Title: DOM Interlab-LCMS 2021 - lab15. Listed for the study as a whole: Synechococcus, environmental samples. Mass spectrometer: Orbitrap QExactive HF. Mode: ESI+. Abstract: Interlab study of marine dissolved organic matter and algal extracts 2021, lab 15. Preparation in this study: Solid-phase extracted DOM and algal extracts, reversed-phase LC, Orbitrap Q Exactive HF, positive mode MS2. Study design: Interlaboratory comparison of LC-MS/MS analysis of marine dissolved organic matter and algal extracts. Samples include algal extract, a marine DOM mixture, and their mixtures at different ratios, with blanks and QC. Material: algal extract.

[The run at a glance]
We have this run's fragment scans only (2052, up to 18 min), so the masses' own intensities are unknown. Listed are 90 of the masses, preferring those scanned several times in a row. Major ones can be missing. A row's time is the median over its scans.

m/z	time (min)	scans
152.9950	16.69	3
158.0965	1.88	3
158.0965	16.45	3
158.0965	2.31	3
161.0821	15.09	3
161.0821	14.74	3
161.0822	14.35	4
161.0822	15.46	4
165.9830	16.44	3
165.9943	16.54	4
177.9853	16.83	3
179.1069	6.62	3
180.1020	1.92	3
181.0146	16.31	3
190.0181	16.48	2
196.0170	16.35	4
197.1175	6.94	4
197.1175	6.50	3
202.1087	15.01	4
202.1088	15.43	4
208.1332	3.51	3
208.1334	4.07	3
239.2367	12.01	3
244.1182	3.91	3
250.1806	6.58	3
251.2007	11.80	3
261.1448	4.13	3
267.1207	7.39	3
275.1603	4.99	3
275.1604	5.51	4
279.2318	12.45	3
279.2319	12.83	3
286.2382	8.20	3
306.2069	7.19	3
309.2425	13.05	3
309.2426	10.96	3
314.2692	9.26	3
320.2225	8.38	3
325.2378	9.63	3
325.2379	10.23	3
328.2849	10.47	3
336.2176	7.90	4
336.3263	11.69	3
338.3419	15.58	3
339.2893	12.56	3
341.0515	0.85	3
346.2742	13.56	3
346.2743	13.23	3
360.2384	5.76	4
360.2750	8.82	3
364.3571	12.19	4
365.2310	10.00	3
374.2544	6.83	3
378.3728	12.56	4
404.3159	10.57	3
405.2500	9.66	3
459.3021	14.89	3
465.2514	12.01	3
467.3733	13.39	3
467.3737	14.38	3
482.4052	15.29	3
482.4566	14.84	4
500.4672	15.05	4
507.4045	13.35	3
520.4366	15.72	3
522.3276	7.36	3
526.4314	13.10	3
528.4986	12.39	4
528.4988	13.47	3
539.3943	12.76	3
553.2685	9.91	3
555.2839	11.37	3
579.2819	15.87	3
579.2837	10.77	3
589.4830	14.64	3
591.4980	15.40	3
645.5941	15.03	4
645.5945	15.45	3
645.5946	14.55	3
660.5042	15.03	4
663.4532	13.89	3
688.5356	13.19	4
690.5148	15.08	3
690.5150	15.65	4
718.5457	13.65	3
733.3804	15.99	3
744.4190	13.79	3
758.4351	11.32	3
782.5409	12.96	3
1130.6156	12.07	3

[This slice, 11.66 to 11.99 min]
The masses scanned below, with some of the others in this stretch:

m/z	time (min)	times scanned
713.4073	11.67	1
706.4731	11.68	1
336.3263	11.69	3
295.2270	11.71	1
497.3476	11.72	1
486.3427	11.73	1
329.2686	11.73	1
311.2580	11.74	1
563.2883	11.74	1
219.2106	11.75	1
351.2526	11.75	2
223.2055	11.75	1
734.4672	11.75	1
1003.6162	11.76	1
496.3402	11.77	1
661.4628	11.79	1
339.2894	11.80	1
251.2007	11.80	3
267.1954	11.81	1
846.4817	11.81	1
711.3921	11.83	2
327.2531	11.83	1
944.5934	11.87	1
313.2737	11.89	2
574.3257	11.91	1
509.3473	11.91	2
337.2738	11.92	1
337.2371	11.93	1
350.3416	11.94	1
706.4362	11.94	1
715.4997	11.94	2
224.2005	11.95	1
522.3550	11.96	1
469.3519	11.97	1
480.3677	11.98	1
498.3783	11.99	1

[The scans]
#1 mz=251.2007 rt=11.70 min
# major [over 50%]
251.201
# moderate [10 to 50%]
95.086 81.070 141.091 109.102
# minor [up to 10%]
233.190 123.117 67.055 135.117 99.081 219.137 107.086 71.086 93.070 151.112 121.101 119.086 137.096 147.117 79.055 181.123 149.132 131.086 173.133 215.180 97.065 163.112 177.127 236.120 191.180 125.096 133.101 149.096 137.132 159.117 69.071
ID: Composition C16H27O2+; not identified further. (p = 1.00).
Assigned peaks: 67.055: C5H7+; 69.071: C5H9+; 71.086: C5H11+; 79.055: C6H7+; 81.070: C6H9+; 93.070: C7H9+; 95.086: C7H11+; 97.065: C6H9O+; 99.081: C6H11O+; 107.086: C8H11+; 109.102: C8H13+; 119.086: C9H11+; 121.101: C9H13+; 123.117: C9H15+; 125.096: C8H13O+; 131.086: C10H11+; 133.101: C10H13+; 135.117: C10H15+; 137.096: C9H13O+; 137.132: C10H17+; 141.091: C8H13O2+; 147.117: C11H15+; 149.096: C10H13O+; 149.132: C11H17+; 151.112: C10H15O+; 163.112: C11H15O+; 173.133: C13H17+; 177.127: C12H17O+; 181.123: C11H17O2+; 191.180: C14H23+; 215.180: C16H23+; 233.190: C16H25O+; 251.201: C16H27O2+ (precursor)

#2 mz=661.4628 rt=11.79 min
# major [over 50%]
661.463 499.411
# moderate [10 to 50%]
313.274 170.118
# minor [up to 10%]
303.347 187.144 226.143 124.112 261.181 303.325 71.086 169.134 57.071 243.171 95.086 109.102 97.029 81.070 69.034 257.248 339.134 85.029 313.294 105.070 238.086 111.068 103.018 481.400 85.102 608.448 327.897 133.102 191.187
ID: Mass differences fit C6H10O5 to 499.411. Low-mass fragments fit 124.112 C8H14N+, 109.102 C8H13+, 95.086 C7H11+, 71.086 C5H11+, 57.071 C4H9+.

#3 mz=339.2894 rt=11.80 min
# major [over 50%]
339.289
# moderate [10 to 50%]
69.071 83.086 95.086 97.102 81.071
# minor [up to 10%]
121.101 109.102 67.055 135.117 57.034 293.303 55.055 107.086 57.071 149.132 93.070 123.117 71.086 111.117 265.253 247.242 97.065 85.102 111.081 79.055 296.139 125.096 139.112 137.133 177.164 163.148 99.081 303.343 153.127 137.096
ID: Likely formula C21H40O4 ([M+H-H2O]+, ion C21H39O3+). (p = 0.97). Likely class: Glycerolipids.
Assigned peaks: 55.055: C4H7+; 57.034: C3H5O+; 57.071: C4H9+; 67.055: C5H7+; 69.071: C5H9+; 71.086: C5H11+; 79.055: C6H7+; 81.071: C6H9+; 83.086: C6H11+; 85.102: C6H13+; 93.070: C7H9+; 95.086: C7H11+; 97.065: C6H9O+; 97.102: C7H13+; 99.081: C6H11O+; 107.086: C8H11+; 109.102: C8H13+; 111.081: C7H11O+; 111.117: C8H15+; 121.101: C9H13+; 123.117: C9H15+; 125.096: C8H13O+; 135.117: C10H15+; 137.096: C9H13O+; 137.133: C10H17+; 139.112: C9H15O+; 149.132: C11H17+; 153.127: C10H17O+; 163.148: C12H19+; 177.164: C13H21+; 247.242: C18H31+; 265.253: C18H33O+; 339.289: C21H39O3+ (precursor)

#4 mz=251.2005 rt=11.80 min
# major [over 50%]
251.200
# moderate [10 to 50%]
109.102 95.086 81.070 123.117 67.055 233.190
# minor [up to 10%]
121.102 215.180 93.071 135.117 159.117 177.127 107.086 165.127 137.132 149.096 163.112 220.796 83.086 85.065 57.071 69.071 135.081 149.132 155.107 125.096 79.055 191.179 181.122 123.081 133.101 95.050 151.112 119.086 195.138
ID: Composition C16H27O2+; not identified further. (p = 1.00). Likely class: Fatty Acyls.
Assigned peaks: 57.071: C4H9+; 67.055: C5H7+; 69.071: C5H9+; 79.055: C6H7+; 81.070: C6H9+; 83.086: C6H11+; 85.065: C5H9O+; 93.071: C7H9+; 95.050: C6H7O+; 95.086: C7H11+; 107.086: C8H11+; 109.102: C8H13+; 119.086: C9H11+; 121.102: C9H13+; 123.081: C8H11O+; 123.117: C9H15+; 125.096: C8H13O+; 133.101: C10H13+; 135.081: C9H11O+; 135.117: C10H15+; 137.132: C10H17+; 149.096: C10H13O+; 149.132: C11H17+; 151.112: C10H15O+; 155.107: C9H15O2+; 163.112: C11H15O+; 165.127: C11H17O+; 177.127: C12H17O+; 181.122: C11H17O2+; 215.180: C16H23+; 233.190: C16H25O+; 251.200: C16H27O2+ (precursor)

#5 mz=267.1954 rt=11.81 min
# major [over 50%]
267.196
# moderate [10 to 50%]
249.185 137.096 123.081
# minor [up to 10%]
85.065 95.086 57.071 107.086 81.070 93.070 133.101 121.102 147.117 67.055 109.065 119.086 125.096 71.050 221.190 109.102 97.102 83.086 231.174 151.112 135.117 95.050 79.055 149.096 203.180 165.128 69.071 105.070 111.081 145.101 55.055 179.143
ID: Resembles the [M+H-2H2O]+ spectrum of FA 18:2;O3 (m/z 293.2111); the precursor differs by -C2H2. That gives C16H27O3+. The formula is firmer than the structure.
Assigned peaks: 55.055: C4H7+; 57.071: C4H9+; 67.055: C5H7+; 69.071: C5H9+; 71.050: C4H7O+; 79.055: C6H7+; 81.070: C6H9+; 83.086: C6H11+; 93.070: C7H9+; 95.050: C6H7O+; 95.086: C7H11+; 97.102: C7H13+; 105.070: C8H9+; 107.086: C8H11+; 109.065: C7H9O+; 109.102: C8H13+; 111.081: C7H11O+; 119.086: C9H11+; 121.102: C9H13+; 123.081: C8H11O+; 125.096: C8H13O+; 133.101: C10H13+; 135.117: C10H15+; 137.096: C9H13O+; 145.101: C11H13+; 147.117: C11H15+; 149.096: C10H13O+; 151.112: C10H15O+; 203.180: C15H23+; 221.190: C15H25O+; 231.174: C16H23O+; 249.185: C16H25O2+; 267.196: C16H27O3+ (precursor)

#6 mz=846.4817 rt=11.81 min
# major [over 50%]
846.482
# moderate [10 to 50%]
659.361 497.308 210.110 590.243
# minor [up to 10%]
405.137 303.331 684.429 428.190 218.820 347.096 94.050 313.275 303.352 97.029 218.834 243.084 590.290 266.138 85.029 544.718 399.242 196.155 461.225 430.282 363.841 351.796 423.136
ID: Mass differences fit C6H10O5 to 684.429. Low-mass fragments fit 97.029 C5H5O2+, 85.029 C4H5O2+.

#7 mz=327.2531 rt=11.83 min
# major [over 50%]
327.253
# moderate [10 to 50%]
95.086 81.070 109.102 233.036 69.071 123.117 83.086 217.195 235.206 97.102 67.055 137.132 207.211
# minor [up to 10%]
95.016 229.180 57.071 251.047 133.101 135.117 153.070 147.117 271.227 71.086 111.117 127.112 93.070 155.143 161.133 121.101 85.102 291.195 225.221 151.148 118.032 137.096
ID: Composition C19H35O4+; not identified further. (p = 1.00).
Assigned peaks: 57.071: C4H9+; 67.055: C5H7+; 69.071: C5H9+; 71.086: C5H11+; 81.070: C6H9+; 83.086: C6H11+; 85.102: C6H13+; 93.070: C7H9+; 95.086: C7H11+; 97.102: C7H13+; 109.102: C8H13+; 111.117: C8H15+; 121.101: C9H13+; 123.117: C9H15+; 127.112: C8H15O+; 133.101: C10H13+; 135.117: C10H15+; 137.096: C9H13O+; 137.132: C10H17+; 147.117: C11H15+; 151.148: C11H19+; 155.143: C10H19O+; 161.133: C12H17+; 207.211: C15H27+; 217.195: C16H25+; 225.221: C15H29O+; 235.206: C16H27O+; 271.227: C16H31O3+; 327.253: C19H35O4+ (precursor)

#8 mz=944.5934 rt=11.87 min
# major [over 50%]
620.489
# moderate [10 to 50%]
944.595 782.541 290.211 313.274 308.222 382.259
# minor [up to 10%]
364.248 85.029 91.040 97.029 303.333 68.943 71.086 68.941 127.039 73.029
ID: Mass differences fit C6H10O5 to 782.541, C12H20O10 to 620.489.

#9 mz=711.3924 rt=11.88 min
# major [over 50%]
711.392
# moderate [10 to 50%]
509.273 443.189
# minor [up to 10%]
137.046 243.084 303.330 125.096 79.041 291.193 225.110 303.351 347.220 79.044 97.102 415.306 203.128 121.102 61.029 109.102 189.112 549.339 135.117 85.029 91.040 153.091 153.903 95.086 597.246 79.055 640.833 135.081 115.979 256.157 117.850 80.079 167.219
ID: Low-mass fragments fit 137.046 C5H5N4O+, 125.096 C8H13O+, 97.102 C7H13+. Tentative formulas, best first: C33H55N6O11+, score 0.11.

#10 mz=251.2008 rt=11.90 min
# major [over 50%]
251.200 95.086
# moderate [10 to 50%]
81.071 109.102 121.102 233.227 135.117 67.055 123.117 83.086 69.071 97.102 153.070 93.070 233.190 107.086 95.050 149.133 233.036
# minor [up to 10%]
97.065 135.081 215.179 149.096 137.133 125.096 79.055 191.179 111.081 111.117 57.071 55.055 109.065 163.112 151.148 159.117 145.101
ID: Composition C16H27O2+; not identified further. (p = 1.00). Likely class: Fatty Acyls.
Assigned peaks: 55.055: C4H7+; 57.071: C4H9+; 67.055: C5H7+; 69.071: C5H9+; 79.055: C6H7+; 81.071: C6H9+; 83.086: C6H11+; 93.070: C7H9+; 95.050: C6H7O+; 95.086: C7H11+; 97.065: C6H9O+; 97.102: C7H13+; 107.086: C8H11+; 109.065: C7H9O+; 109.102: C8H13+; 111.081: C7H11O+; 111.117: C8H15+; 121.102: C9H13+; 123.117: C9H15+; 125.096: C8H13O+; 135.081: C9H11O+; 135.117: C10H15+; 137.133: C10H17+; 149.096: C10H13O+; 149.133: C11H17+; 151.148: C11H19+; 163.112: C11H15O+; 191.179: C14H23+; 215.179: C16H23+; 233.190: C16H25O+; 251.200: C16H27O2+ (precursor)

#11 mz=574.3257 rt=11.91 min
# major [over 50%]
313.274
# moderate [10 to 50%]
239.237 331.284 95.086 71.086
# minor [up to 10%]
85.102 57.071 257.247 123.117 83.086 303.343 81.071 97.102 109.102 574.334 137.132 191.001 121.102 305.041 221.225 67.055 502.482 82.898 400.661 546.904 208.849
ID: Tentatively the lipid SQMG 16:0 (C25H48O11S, [M+NH4]+). (p = 0.58).
Assigned peaks: 57.071: C4H9+; 71.086: C5H11+; 81.071: C6H9+; 83.086: C6H11+; 85.102: C6H13+; 95.086: C7H11+; 97.102: C7H13+; 109.102: C8H13+; 123.117: C9H15+; 239.237: C16H31O+; 313.274: C19H37O3+; 331.284: C19H39O4+; 574.334: C25H52NO11S+ (precursor)

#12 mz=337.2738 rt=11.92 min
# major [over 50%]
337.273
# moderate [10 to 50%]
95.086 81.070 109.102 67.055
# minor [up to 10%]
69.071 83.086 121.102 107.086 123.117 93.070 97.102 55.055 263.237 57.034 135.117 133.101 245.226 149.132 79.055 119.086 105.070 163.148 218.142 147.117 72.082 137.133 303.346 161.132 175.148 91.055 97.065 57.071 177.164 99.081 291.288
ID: Composition C21H37O3+; not identified further. (p = 1.00).
Assigned peaks: 55.055: C4H7+; 57.034: C3H5O+; 57.071: C4H9+; 67.055: C5H7+; 69.071: C5H9+; 79.055: C6H7+; 81.070: C6H9+; 83.086: C6H11+; 91.055: C7H7+; 93.070: C7H9+; 95.086: C7H11+; 97.065: C6H9O+; 97.102: C7H13+; 99.081: C6H11O+; 105.070: C8H9+; 107.086: C8H11+; 109.102: C8H13+; 119.086: C9H11+; 121.102: C9H13+; 123.117: C9H15+; 133.101: C10H13+; 135.117: C10H15+; 137.133: C10H17+; 147.117: C11H15+; 149.132: C11H17+; 161.132: C12H17+; 163.148: C12H19+; 175.148: C13H19+; 177.164: C13H21+; 245.226: C18H29+; 263.237: C18H31O+; 337.273: C21H37O3+ (precursor)

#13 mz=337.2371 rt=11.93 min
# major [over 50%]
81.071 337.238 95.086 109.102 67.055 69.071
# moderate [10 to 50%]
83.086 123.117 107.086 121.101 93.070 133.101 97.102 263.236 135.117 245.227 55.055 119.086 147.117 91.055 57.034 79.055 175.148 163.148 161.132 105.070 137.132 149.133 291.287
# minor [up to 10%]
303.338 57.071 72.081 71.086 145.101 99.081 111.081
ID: Formula only (level 4): ion C20H33O4+; adduct uncertain.
Assigned peaks: 55.055: C4H7+; 57.034: C3H5O+; 57.071: C4H9+; 67.055: C5H7+; 69.071: C5H9+; 71.086: C5H11+; 79.055: C6H7+; 81.071: C6H9+; 83.086: C6H11+; 91.055: C7H7+; 93.070: C7H9+; 95.086: C7H11+; 97.102: C7H13+; 99.081: C6H11O+; 105.070: C8H9+; 107.086: C8H11+; 109.102: C8H13+; 111.081: C7H11O+; 119.086: C9H11+; 121.101: C9H13+; 123.117: C9H15+; 133.101: C10H13+; 135.117: C10H15+; 137.132: C10H17+; 145.101: C11H13+; 147.117: C11H15+; 149.133: C11H17+; 161.132: C12H17+; 163.148: C12H19+; 175.148: C13H19+; 245.227: C18H29+; 337.238: C20H33O4+ (precursor)

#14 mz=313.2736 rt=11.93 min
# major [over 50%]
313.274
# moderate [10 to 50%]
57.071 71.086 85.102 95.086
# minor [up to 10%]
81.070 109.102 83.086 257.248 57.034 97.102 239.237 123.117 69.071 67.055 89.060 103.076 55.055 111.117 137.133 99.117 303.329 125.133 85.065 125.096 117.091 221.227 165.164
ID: Composition C19H37O3+; not identified further. (p = 1.00).
Assigned peaks: 55.055: C4H7+; 57.034: C3H5O+; 57.071: C4H9+; 67.055: C5H7+; 69.071: C5H9+; 71.086: C5H11+; 81.070: C6H9+; 83.086: C6H11+; 85.102: C6H13+; 95.086: C7H11+; 97.102: C7H13+; 99.117: C7H15+; 103.076: C5H11O2+; 109.102: C8H13+; 111.117: C8H15+; 123.117: C9H15+; 125.133: C9H17+; 137.133: C10H17+; 239.237: C16H31O+; 257.248: C16H33O2+; 313.274: C19H37O3+ (precursor)

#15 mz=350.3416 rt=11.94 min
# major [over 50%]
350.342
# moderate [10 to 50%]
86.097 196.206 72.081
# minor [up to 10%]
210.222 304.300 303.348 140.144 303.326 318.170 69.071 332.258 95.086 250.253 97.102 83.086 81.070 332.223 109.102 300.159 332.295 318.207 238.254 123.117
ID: Ion formula probably C23H44NO+. (p = 0.80).
Assigned peaks: 69.071: C5H9+; 72.081: C4H10N+; 86.097: C5H12N+; 95.086: C7H11+; 140.144: C9H18N+; 196.206: C13H26N+; 210.222: C14H28N+; 304.300: C21H38N+; 350.342: C23H44NO+ (precursor)

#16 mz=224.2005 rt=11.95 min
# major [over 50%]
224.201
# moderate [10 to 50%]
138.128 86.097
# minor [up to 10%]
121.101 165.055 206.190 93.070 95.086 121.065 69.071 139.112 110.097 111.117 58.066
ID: Composition C14H26NO+; not identified further. (p = 1.00).
Assigned peaks: 69.071: C5H9+; 86.097: C5H12N+; 93.070: C7H9+; 95.086: C7H11+; 121.065: C8H9O+; 121.101: C9H13+; 138.128: C9H16N+; 206.190: C14H24N+; 224.201: C14H26NO+ (precursor)

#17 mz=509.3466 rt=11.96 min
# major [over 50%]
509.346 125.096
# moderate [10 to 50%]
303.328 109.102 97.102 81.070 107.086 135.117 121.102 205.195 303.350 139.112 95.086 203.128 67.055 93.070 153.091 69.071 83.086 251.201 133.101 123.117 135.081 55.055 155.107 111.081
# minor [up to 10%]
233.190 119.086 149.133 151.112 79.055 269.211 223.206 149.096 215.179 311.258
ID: Low-mass fragments fit 149.133 C11H17+, 149.096 C10H13O+, 139.112 C9H15O+, 135.117 C10H15+, 135.081 C9H11O+, 133.101 C10H13+, 125.096 C8H13O+, 123.117 C9H15+, 121.102 C9H13+, 119.086 C9H11+, 111.081 C7H11O+, 109.102 C8H13+, 107.086 C8H11+, 97.102 C7H13+, 95.086 C7H11+, 93.070 C7H9+, 83.086 C6H11+, 81.070 C6H9+, 79.055 C6H7+, 69.071 C5H9+, 67.055 C5H7+, 55.055 C4H7+.

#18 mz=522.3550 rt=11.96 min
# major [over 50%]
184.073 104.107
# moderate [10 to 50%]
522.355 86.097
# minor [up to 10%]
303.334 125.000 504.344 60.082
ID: lysophosphatidylcholine; LPC 18:1; C26H52NO7P; [M+H]+.
Assigned peaks: 86.097: C5H12N+; 104.107: C5H14NO+; 125.000: C2H6O4P+; 184.073: C5H15NO4P+; 522.355: C26H53NO7P+ (precursor)

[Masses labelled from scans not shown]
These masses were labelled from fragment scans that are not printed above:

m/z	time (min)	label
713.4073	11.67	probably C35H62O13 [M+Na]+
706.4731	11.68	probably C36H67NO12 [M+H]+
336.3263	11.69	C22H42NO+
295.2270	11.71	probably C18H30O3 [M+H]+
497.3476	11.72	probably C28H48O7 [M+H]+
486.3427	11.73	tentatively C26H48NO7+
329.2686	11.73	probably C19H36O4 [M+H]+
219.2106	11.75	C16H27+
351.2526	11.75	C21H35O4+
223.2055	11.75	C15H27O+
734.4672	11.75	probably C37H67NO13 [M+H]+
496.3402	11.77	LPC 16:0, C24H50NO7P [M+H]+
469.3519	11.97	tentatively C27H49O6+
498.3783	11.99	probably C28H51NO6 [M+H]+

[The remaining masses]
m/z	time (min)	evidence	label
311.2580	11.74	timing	probably [M+H-H2O]+ of the molecule that gives 329.2686 (C19H36O4)
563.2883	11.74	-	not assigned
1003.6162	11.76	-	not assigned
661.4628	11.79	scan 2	not assigned
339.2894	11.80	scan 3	probably C21H40O4 [M+H-H2O]+
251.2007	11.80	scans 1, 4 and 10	C16H27O2+
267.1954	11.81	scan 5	C16H27O3+
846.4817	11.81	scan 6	not assigned
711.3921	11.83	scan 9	not assigned
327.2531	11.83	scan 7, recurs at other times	C19H35O4+ (perhaps background, or a peak's tail)
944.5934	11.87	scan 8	not assigned
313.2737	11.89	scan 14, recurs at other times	C19H37O3+ (perhaps background, or a peak's tail)
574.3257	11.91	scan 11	tentatively SQMG 16:0, C25H48O11S [M+NH4]+
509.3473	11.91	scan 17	not assigned
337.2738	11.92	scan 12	C21H37O3+
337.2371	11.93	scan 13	C20H33O4+
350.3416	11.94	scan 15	tentatively C23H44NO+
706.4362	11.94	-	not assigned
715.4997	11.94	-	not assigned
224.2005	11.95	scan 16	C14H26NO+
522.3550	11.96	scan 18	LPC 18:1, C26H52NO7P [M+H]+
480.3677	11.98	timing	probably [M+H-H2O]+ of the molecule that gives 498.3783 (C28H51NO6)

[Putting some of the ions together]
- At 11.73 min, 2 masses probably come from one molecule, C19H36O4: 329.2686 [M+H]+ and 311.2580 [M+H-H2O]+.
- At 11.99 min, 2 masses probably come from one molecule, C28H51NO6: 498.3783 [M+H]+ and 480.3677 [M+H-H2O]+.